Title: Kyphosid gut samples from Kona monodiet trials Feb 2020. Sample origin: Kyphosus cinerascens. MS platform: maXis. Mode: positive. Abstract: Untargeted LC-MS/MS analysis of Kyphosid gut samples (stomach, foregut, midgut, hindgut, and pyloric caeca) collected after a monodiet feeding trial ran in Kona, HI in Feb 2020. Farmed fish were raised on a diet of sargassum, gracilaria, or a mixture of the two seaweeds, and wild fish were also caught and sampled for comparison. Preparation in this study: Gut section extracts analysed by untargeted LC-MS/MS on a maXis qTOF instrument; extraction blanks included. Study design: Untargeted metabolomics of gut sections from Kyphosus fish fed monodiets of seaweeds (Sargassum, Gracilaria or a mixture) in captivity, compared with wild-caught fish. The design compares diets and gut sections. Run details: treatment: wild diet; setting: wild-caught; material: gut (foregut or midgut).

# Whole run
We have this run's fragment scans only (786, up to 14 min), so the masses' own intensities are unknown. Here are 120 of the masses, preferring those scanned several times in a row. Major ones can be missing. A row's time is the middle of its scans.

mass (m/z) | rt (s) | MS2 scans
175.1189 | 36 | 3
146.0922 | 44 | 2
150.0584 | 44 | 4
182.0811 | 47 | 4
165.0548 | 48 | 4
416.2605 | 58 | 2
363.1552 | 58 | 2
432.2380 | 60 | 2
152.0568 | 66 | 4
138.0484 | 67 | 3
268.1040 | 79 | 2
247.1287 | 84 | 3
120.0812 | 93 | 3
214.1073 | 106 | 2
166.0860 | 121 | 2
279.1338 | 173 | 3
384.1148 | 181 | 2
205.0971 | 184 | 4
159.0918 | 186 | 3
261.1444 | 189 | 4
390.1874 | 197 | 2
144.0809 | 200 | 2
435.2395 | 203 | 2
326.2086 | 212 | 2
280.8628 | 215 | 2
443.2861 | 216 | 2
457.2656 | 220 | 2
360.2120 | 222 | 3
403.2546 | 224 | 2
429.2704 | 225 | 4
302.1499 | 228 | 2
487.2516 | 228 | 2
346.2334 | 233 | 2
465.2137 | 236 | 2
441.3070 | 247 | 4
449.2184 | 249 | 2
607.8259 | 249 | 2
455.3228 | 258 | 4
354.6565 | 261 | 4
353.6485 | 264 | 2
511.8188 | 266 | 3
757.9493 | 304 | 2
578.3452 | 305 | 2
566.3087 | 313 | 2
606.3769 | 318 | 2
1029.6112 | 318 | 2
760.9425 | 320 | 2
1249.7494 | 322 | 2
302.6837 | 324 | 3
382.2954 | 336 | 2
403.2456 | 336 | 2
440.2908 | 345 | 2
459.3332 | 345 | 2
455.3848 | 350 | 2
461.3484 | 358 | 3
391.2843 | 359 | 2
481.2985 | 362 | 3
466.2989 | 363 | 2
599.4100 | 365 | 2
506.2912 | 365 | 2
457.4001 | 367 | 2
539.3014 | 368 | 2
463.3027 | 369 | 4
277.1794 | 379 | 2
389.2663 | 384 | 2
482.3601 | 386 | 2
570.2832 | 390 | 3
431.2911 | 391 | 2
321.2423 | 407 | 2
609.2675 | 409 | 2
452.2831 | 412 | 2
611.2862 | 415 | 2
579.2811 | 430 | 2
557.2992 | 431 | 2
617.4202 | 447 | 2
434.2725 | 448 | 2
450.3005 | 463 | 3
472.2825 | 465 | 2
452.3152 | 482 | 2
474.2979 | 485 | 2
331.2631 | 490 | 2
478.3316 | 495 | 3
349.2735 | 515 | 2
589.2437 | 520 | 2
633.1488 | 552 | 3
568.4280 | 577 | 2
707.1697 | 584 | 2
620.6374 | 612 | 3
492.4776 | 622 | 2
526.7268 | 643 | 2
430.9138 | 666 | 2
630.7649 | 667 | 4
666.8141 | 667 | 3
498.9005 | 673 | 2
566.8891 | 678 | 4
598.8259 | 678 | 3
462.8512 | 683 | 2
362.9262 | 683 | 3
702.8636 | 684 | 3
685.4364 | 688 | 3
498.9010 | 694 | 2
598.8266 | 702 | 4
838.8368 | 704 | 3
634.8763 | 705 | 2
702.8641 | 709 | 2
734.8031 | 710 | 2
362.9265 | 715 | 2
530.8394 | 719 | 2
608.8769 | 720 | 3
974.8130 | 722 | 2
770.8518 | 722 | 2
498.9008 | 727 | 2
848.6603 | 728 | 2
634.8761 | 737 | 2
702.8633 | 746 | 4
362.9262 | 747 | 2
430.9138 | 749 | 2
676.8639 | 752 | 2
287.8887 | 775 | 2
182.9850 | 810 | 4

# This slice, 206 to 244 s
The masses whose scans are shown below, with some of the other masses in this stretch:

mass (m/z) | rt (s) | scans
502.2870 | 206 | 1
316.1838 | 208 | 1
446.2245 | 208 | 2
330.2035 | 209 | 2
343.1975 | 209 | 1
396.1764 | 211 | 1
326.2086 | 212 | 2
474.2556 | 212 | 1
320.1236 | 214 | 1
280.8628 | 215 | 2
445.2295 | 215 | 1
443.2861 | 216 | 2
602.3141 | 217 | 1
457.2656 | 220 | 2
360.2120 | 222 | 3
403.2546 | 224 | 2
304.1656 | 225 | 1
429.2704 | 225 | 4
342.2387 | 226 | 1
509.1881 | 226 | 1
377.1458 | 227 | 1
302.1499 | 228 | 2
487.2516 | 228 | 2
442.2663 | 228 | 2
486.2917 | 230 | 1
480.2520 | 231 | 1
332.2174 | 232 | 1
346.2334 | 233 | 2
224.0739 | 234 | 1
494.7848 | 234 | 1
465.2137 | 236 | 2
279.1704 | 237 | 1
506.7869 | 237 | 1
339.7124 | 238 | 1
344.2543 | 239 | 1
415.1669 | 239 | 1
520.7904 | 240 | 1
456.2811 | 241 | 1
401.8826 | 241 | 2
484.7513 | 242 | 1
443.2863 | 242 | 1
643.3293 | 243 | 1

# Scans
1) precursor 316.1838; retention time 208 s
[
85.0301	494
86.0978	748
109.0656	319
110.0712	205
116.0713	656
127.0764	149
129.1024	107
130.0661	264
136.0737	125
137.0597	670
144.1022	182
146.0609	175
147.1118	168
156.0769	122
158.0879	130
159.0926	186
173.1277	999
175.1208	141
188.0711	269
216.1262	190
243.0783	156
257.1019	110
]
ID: Low-mass fragments fit 159.0926 C10H11N2+, 144.1022 C7H14NO2+, 129.1024 C6H13N2O+, 116.0713 C5H10NO2+, 110.0712 C5H8N3+. Often a marker: 159.0926 (tryptophan immonium), 110.0712 (histidine immonium); isomers are possible.

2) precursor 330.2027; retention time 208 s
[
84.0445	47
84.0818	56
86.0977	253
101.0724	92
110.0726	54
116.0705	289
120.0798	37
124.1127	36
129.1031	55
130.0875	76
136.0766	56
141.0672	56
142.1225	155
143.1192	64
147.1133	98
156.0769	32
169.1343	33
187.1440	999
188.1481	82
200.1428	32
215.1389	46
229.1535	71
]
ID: C15H28N3O5+; most likely C15H27N3O5 as [M+H]+. No structure assigned.
Annotated peaks: 84.0445 C4H6NO+; 84.0818 C5H10N+; 116.0705 C5H10NO2+; 129.1031 C6H13N2O+; 130.0875 C6H12NO2+; 136.0766 C8H10NO+ loss of C7H18N2O4; 141.0672 C6H9N2O2+ loss of C9H19NO3; 142.1225 C8H16NO+ loss of C7H12N2O4; 143.1192 C7H15N2O+ loss of C8H13NO4; 147.1133 C6H15N2O2+ loss of C9H13NO3; 187.1440 C9H19N2O2+ loss of C6H9NO3; 215.1389 C10H19N2O3+ loss of C5H9NO2
Possible structures for C15H27N3O5 [M+H]+ (probability): Thr-Ile-Pro, CCC(C)C(NC(=O)C(N)C(C)O)C(=O)N1CCCC1C(=O)O (0.11); Thr-Leu-Pro, CC(C)CC(NC(=O)C(N)C(C)O)C(=O)N1CCCC1C(=O)O (0.05); something else (0.84)

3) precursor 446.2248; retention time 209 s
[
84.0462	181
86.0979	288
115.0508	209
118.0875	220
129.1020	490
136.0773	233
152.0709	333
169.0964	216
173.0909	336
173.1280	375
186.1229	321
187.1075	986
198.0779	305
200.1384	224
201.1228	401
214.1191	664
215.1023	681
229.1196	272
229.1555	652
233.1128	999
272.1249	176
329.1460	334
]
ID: Ion formula C18H32N5O8+; adduct and structure open.
Annotated peaks: 115.0508 C4H7N2O2+; 118.0875 C5H12NO2+; 129.1020 C6H13N2O+; 152.0709 C8H10NO2+; 169.0964 C6H11N5O+•; 173.1280 C8H17N2O2+; 187.1075 C8H15N2O3+; 198.0779 C10H8N5+; 214.1191 C9H16N3O3+; 215.1023 C9H15N2O4+; 229.1196 C10H17N2O4+; 229.1555 C11H21N2O3+; 272.1249 C11H18N3O5+ loss of C7H14N2O3; 329.1460 C13H21N4O6+ loss of C5H11NO2

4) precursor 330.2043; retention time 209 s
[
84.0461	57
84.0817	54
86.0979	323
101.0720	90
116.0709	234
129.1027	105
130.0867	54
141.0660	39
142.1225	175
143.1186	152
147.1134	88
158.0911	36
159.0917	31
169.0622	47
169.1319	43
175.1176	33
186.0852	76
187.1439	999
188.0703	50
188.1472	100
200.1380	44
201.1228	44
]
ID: Low-mass fragments fit 147.1134 C6H15N2O2+, 143.1186 C7H15N2O+, 142.1225 C8H16NO+, 130.0867 C6H12NO2+, 129.1027 C6H13N2O+, 116.0709 C5H10NO2+.

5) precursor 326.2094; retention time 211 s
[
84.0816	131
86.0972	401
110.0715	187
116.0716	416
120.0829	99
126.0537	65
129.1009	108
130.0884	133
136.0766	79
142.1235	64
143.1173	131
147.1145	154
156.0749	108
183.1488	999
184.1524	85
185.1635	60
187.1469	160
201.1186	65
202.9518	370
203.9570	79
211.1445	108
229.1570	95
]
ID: Ion formula probably C16H28N3O4+.
Annotated peaks: 84.0816 C5H10N+; 86.0972 C5H12N+; 110.0715 C5H8N3+; 116.0716 C5H10NO2+; 136.0766 C8H10NO+ loss of C8H18N2O3; 142.1235 C8H16NO+ loss of C8H12N2O3; 143.1173 C7H15N2O+ loss of C9H13NO3; 183.1488 C10H19N2O+ loss of C6H9NO3; 211.1445 C11H19N2O2+ loss of C5H9NO2
Possible structures for C16H27N3O4 [M+H]+ (probability): Pro-Leu-Pro, CC(C)CC(NC(=O)C1CCCN1)C(=O)N1CCCC1C(=O)O (0.06); Pro-Ile-Pro, CCC(C)C(NC(=O)C1CCCN1)C(=O)N1CCCC1C(=O)O (0.05); something else (0.89)

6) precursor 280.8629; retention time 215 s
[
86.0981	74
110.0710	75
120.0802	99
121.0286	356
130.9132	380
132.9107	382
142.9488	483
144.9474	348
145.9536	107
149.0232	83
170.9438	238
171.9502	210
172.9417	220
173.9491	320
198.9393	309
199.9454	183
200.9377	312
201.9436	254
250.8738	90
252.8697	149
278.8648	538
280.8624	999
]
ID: Likely inorganic or metal-containing ion.

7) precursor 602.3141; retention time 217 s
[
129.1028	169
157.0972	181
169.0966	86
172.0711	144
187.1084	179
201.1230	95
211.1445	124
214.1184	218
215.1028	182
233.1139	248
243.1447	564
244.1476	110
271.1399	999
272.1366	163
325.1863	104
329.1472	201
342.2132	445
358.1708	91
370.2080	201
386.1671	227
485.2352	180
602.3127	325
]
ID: Low-mass fragments fit 157.0972 C7H13N2O2+, 129.1028 C6H13N2O+.

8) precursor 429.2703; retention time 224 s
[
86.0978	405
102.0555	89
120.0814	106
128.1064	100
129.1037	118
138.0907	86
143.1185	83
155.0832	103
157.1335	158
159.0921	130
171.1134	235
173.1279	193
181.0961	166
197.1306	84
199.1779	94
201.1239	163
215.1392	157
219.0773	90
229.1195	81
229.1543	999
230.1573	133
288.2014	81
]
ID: C20H37N4O6+; most likely C20H36N4O6 as [M+H]+. No structure assigned.
Annotated peaks: 102.0555 C4H8NO2+; 120.0814 C8H10N+; 143.1185 C7H15N2O+; 157.1335 C8H17N2O+; 159.0921 C10H11N2+; 171.1134 C8H15N2O2+; 173.1279 C8H17N2O2+; 201.1239 C9H17N2O3+; 215.1392 C10H19N2O3+; 219.0773 C11H11N2O3+; 229.1195 C10H17N2O4+; 229.1543 C11H21N2O3+

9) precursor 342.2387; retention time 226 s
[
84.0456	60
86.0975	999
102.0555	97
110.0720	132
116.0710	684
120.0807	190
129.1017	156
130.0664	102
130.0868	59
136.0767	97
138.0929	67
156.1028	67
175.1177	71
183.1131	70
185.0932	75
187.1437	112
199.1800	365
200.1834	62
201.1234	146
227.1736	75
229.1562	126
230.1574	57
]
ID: Likely diprotin A, CCC(C)C(N)C(=O)N1CCCC1C(=O)NC(C(=O)O)C(C)CC or a close isomer (C17H31N3O4, [M+H]+). This scan alone may not settle the call.
Annotated peaks: 84.0456 C4H6NO+; 86.0975 C5H12N+; 102.0555 C4H8NO2+; 110.0720 C5H8N3+; 116.0710 C5H10NO2+; 120.0807 C8H10N+; 129.1017 C6H13N2O+; 130.0868 C6H12NO2+; 136.0767 C8H10NO+; 156.1028 C8H14NO2+ loss of C9H18N2O2; 183.1131 C9H15N2O2+ loss of C8H17NO2; 185.0932 C8H13N2O3+ loss of C9H19NO; 187.1437 C9H19N2O2+ loss of C8H13NO2; 199.1800 C11H23N2O+ loss of C6H9NO3; 201.1234 C9H17N2O3+ loss of C8H15NO
Possible structures for C17H31N3O4 [M+H]+ (probability): diprotin A, CCC(C)C(N)C(=O)N1CCCC1C(=O)NC(C(=O)O)C(C)CC (0.16); Leu-Pro-Ile, CCC(C)C(NC(=O)C1CCCN1C(=O)C(N)CC(C)C)C(=O)O (0.05); Ile-Pro-Leu, CCC(C)C(N)C(=O)N1CCCC1C(=O)NC(CC(C)C)C(=O)O (0.05); Leu-Pro-Leu, CC(C)CC(N)C(=O)N1CCCC1C(=O)NC(CC(C)C)C(=O)O (0.04); something else (0.70)

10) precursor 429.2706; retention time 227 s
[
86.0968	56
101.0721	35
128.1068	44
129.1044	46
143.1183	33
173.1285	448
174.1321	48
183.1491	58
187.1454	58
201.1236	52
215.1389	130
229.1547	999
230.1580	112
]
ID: C20H37N4O6+; most likely C20H36N4O6 as [M+H]+. No structure assigned.
Annotated peaks: 86.0968 C5H12N+; 128.1068 C7H14NO+; 173.1285 C8H17N2O2+; 183.1491 C10H19N2O+; 187.1454 C9H19N2O2+; 201.1236 C9H17N2O3+; 215.1389 C10H19N2O3+; 229.1547 C11H21N2O3+
Possible structures for C20H36N4O6 [M+H]+ (probability): CCC(C)C(NC(=O)C1CCCN1C(=O)C(NC(=O)C(N)C(C)O)C(C)C)C(=O)O (in silico) (0.07); CC(C)CC(NC(=O)C1CCCN1C(=O)C(NC(=O)C(N)C(C)O)C(C)C)C(=O)O (in silico) (0.06); something else (0.87)

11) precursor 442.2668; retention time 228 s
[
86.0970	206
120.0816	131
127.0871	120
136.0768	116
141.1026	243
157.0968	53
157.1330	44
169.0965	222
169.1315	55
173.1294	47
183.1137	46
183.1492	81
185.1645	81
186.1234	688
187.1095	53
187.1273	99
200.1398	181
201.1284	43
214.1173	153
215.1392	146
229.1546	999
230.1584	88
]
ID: C20H36N5O6+; most likely C20H35N5O6 as [M+H]+. No structure assigned.
Annotated peaks: 86.0970 C5H12N+; 120.0816 C8H10N+; 127.0871 C6H11N2O+; 136.0768 C8H10NO+; 141.1026 C7H13N2O+; 157.0968 C7H13N2O2+; 157.1330 C8H17N2O+; 169.0965 C6H11N5O+•; 173.1294 C8H17N2O2+; 183.1137 C9H15N2O2+; 183.1492 C10H19N2O+; 185.1645 C10H21N2O+; 186.1234 C8H16N3O2+; 200.1398 C9H18N3O2+; 201.1284 C14H17O+; 215.1392 C10H19N2O3+; 229.1546 C11H21N2O3+
Possible structures for C20H35N5O6 [M+H]+ (probability): CCC(C)C(NC(=O)C1CCCN1C(=O)C(NC(=O)C(N)CC(N)=O)C(C)C)C(=O)O (in silico) (0.11); CC(C)CC(NC(=O)C1CCCN1C(=O)C(NC(=O)C(N)CC(N)=O)C(C)C)C(=O)O (in silico) (0.07); something else (0.82)

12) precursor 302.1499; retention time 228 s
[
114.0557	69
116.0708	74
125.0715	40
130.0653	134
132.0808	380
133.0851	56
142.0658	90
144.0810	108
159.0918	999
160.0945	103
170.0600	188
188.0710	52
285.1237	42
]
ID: C16H19N3O3, [M+H]+: trp-pro or an isomer (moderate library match). NC(Cc1c[nH]c2ccccc12)C(=O)N1CCCC1C(=O)O.
Annotated peaks: 132.0808 C9H10N+ loss of C7H10N2O3; 144.0810 C10H10N+ loss of C6H10N2O3; 159.0918 C10H11N2+ loss of C6H9NO3; 170.0600 C11H8NO+ loss of C5H12N2O2; 285.1237 C16H17N2O3+ loss of NH3

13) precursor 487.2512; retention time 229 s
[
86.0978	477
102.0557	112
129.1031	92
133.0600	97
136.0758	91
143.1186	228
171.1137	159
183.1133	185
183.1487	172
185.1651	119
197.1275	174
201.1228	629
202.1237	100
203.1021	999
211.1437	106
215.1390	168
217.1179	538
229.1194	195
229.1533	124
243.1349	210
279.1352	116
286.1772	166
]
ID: Low-mass fragments fit 171.1137 C8H15N2O2+, 143.1186 C7H15N2O+, 136.0758 C8H10NO+, 102.0557 C4H8NO2+.

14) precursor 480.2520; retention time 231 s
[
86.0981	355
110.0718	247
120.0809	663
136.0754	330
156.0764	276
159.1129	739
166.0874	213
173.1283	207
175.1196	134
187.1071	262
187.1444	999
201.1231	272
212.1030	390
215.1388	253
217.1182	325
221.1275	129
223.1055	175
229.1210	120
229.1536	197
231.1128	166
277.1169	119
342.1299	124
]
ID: Low-mass fragments fit 159.1129 C7H15N2O2+, 120.0809 C8H10N+, 110.0718 C5H8N3+. Often a marker: 120.0809 (phenylalanine immonium), 110.0718 (histidine immonium); isomers are possible.

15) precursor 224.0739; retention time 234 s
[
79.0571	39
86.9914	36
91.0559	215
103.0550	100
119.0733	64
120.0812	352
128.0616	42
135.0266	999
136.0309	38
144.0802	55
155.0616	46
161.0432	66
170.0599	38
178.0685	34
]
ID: [M+H]+ of C11H13NO2S; best candidate, uncertain: 2-benzyl-1,3-thiazolidine-4-carboxylic acid, O=C(O)C1CSC(Cc2ccccc2)N1.
Annotated peaks: 103.0550 C8H7+ loss of C3H7NO2S; 120.0812 C8H10N+ loss of C3H4O2S; 135.0266 C8H7S+ loss of C3H7NO2; 144.0802 C10H10N+ loss of CH4O2S; 161.0432 C10H9S+ loss of CH5NO2
Possible structures for C11H13NO2S [M+H]+ (probability): 2-benzyl-1,3-thiazolidine-4-carboxylic acid, O=C(O)C1CSC(Cc2ccccc2)N1 (0.66); 2-(4-methylphenyl)-1,3-thiazolidine-4-carboxylic acid, Cc1ccc(C2NC(C(=O)O)CS2)cc1 (0.04); something else (0.30)

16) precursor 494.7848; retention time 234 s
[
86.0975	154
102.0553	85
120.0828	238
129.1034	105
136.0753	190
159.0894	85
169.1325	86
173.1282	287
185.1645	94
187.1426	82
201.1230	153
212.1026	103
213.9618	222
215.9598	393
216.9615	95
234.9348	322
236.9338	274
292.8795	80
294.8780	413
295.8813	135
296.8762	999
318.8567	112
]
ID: Low-mass fragments fit 102.0553 C4H8NO2+.

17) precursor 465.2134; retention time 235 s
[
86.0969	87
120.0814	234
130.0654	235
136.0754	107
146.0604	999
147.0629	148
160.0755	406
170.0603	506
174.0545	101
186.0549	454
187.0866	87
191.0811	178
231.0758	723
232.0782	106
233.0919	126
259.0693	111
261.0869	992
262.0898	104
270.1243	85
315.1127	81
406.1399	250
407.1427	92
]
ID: Mass differences fit C3H9N to 406.1399. Low-mass fragments fit 130.0654 C9H8N+, 120.0814 C8H10N+, 86.0969 C5H12N+. Often a marker: 130.0654 (indole methylene), 120.0814 (phenylalanine immonium); isomers are possible.

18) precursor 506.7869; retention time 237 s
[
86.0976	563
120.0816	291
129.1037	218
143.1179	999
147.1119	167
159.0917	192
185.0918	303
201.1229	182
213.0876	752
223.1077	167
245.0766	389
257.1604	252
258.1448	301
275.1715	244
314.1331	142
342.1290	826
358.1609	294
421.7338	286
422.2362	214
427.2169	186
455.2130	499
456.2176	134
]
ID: Low-mass fragments fit 159.0917 C10H11N2+, 143.1179 C7H15N2O+, 120.0816 C8H10N+. Often a marker: 159.0917 (tryptophan immonium), 120.0816 (phenylalanine immonium); isomers are possible.

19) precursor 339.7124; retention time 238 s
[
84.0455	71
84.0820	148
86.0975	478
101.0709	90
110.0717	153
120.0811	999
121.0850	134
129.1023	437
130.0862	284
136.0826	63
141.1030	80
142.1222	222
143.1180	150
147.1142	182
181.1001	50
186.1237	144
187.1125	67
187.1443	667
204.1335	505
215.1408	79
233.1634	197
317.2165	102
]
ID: Low-mass fragments fit 130.0862 C6H12NO2+, 129.1023 C6H13N2O+, 120.0811 C8H10N+, 110.0717 C5H8N3+, 101.0709 C4H9N2O+. Often a marker: 120.0811 (phenylalanine immonium), 110.0717 (histidine immonium); isomers are possible.

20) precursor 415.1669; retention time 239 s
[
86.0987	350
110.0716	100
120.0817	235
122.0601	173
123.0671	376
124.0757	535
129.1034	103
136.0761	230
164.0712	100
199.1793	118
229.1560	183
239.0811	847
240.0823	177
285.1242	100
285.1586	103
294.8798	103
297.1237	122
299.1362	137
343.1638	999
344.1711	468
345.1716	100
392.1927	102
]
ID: Low-mass fragments fit 136.0761 C8H10NO+, 124.0757 C7H10NO+, 123.0671 C5H7N4+, 122.0601 C7H8NO+, 110.0716 C5H8N3+. Often a marker: 136.0761 (tyrosine immonium); isomers are possible.

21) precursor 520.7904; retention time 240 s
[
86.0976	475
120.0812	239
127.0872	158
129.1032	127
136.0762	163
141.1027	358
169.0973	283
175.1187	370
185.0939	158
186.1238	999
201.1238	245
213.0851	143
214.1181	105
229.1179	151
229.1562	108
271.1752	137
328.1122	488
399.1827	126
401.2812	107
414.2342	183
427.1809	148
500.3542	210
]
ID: Low-mass fragments fit 169.0973 C8H13N2O2+, 141.1027 C7H13N2O+, 136.0762 C8H10NO+, 127.0872 C6H11N2O+, 120.0812 C8H10N+. Often a marker: 136.0762 (tyrosine immonium), 120.0812 (phenylalanine immonium); isomers are possible.

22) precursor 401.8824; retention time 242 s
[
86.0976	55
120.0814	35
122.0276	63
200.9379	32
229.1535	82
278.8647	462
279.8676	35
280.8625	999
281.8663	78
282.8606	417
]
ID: Likely inorganic or metal-containing ion.

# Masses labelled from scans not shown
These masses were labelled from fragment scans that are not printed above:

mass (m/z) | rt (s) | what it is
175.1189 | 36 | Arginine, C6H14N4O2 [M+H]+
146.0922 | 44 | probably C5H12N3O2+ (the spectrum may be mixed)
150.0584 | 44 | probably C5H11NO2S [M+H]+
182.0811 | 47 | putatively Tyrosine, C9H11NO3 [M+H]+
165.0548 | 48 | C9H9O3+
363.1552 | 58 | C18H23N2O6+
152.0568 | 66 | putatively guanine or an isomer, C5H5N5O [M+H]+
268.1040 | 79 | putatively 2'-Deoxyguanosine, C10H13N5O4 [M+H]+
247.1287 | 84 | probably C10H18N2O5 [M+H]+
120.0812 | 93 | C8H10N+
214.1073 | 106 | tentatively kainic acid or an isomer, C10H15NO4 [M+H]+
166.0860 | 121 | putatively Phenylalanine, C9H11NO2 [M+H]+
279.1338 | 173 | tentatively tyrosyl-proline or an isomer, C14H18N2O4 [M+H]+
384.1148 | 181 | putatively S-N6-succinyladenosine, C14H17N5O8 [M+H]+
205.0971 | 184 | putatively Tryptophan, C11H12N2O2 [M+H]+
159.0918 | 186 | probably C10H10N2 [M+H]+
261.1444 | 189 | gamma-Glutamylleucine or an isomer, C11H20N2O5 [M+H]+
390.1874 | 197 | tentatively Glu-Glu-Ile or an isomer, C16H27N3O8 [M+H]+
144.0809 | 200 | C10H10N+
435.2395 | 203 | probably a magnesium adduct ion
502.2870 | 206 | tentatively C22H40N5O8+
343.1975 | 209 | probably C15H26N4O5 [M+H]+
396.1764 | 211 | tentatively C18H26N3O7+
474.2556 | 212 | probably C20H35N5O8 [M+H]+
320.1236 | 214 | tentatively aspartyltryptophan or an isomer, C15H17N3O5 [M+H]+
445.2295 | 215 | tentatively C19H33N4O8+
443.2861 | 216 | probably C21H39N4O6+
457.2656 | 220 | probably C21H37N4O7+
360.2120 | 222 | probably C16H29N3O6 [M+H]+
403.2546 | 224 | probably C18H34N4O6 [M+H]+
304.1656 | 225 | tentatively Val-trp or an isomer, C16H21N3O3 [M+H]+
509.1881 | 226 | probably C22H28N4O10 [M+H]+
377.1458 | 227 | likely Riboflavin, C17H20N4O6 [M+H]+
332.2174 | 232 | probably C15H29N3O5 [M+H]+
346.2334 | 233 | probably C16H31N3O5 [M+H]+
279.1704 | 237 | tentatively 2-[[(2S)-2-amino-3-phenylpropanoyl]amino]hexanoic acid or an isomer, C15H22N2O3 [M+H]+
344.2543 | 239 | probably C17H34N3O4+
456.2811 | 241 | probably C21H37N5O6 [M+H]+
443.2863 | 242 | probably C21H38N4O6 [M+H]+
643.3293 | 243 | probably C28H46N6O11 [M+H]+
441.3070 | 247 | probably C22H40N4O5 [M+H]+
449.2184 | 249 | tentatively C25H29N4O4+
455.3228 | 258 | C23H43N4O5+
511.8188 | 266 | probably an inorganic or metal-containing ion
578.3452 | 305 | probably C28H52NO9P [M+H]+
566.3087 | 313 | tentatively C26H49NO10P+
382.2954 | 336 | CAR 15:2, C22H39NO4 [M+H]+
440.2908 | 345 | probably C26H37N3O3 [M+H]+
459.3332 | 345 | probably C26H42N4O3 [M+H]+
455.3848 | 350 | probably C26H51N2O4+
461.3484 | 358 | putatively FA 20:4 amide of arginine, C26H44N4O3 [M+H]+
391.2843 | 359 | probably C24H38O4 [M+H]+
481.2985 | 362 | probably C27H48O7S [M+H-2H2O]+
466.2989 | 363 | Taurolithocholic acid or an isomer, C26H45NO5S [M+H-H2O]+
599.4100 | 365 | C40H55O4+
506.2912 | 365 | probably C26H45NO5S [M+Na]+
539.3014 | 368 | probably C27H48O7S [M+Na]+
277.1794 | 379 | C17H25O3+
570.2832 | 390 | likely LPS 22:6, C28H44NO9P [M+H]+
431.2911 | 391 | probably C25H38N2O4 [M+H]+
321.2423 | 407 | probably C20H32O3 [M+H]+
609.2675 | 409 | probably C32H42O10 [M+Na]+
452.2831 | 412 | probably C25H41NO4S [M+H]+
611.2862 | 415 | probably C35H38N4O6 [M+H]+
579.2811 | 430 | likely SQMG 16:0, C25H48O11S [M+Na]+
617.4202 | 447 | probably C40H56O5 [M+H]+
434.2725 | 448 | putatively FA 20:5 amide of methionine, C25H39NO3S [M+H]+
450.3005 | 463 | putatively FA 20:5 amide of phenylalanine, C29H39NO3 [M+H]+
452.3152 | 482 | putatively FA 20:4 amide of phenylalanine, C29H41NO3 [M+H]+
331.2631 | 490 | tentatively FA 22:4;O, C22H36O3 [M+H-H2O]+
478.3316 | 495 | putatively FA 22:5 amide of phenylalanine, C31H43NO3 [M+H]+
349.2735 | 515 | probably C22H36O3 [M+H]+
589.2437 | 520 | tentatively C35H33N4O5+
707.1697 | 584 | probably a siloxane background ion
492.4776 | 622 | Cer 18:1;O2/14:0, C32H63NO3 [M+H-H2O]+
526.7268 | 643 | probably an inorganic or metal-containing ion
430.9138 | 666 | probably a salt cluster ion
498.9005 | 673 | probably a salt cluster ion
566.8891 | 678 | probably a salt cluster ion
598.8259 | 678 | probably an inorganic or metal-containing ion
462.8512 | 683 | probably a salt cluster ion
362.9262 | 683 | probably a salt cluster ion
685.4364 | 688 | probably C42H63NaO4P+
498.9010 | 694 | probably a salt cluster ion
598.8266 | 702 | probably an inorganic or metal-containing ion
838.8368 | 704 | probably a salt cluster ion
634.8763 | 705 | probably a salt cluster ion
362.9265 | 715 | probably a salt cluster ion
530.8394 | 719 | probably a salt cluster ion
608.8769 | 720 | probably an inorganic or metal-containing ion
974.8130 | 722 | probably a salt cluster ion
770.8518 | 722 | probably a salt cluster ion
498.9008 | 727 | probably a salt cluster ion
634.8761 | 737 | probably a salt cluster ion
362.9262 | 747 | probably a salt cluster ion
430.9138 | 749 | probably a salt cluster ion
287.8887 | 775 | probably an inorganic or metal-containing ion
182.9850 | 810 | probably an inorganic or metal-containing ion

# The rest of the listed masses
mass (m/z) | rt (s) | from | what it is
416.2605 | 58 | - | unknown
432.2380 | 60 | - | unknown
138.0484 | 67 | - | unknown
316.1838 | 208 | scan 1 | unknown
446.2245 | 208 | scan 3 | C18H32N5O8+
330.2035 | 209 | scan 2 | probably C15H27N3O5 [M+H]+
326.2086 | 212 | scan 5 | tentatively C16H28N3O4+
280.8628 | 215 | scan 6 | probably an inorganic or metal-containing ion
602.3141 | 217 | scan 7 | unknown
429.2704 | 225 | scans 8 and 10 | probably C20H36N4O6 [M+H]+
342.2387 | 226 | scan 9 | likely diprotin A or an isomer, C17H31N3O4 [M+H]+
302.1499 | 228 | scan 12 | tentatively trp-pro or an isomer, C16H19N3O3 [M+H]+
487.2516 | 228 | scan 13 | unknown
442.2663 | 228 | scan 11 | probably C20H35N5O6 [M+H]+
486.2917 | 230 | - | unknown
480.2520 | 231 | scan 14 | unknown
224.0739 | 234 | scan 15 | tentatively 2-benzyl-1,3-thiazolidine-4-carboxylic acid, C11H13NO2S [M+H]+
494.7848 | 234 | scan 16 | unknown
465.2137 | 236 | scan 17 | unknown
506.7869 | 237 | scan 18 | unknown
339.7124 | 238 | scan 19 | unknown
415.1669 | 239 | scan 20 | unknown
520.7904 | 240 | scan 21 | unknown
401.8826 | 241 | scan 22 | probably an inorganic or metal-containing ion
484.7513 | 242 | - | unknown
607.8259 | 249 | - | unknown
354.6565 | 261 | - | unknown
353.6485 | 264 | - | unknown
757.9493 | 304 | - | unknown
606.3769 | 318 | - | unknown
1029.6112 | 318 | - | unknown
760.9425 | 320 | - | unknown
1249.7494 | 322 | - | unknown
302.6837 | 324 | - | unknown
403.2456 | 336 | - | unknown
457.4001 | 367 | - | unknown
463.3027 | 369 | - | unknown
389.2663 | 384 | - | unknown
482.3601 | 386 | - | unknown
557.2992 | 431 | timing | probably [M+H]+ of the molecule that gives 579.2811 (likely SQMG 16:0)
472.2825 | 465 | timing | probably [M+Na]+ of the molecule that gives 450.3005 (putatively FA 20:5 amide of phenylalanine)
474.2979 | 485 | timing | probably [M+Na]+ of the molecule that gives 452.3152 (putatively FA 20:4 amide of phenylalanine)
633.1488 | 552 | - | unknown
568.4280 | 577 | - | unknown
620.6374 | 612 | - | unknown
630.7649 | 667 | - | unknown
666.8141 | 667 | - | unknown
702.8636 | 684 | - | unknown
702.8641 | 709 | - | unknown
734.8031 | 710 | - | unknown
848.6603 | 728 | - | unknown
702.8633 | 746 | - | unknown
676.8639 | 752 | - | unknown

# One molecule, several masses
- At 430 s, 2 masses probably come from one molecule, likely SQMG 16:0 (C25H48O11S): 579.2811 [M+Na]+ and 557.2992 [M+H]+.
- At 463 s, 2 masses probably come from one molecule, putatively FA 20:5 amide of phenylalanine (C29H39NO3): 450.3005 [M+H]+ and 472.2825 [M+Na]+.
- At 482 s, 2 masses probably come from one molecule, putatively FA 20:4 amide of phenylalanine (C29H41NO3): 452.3152 [M+H]+ and 474.2979 [M+Na]+.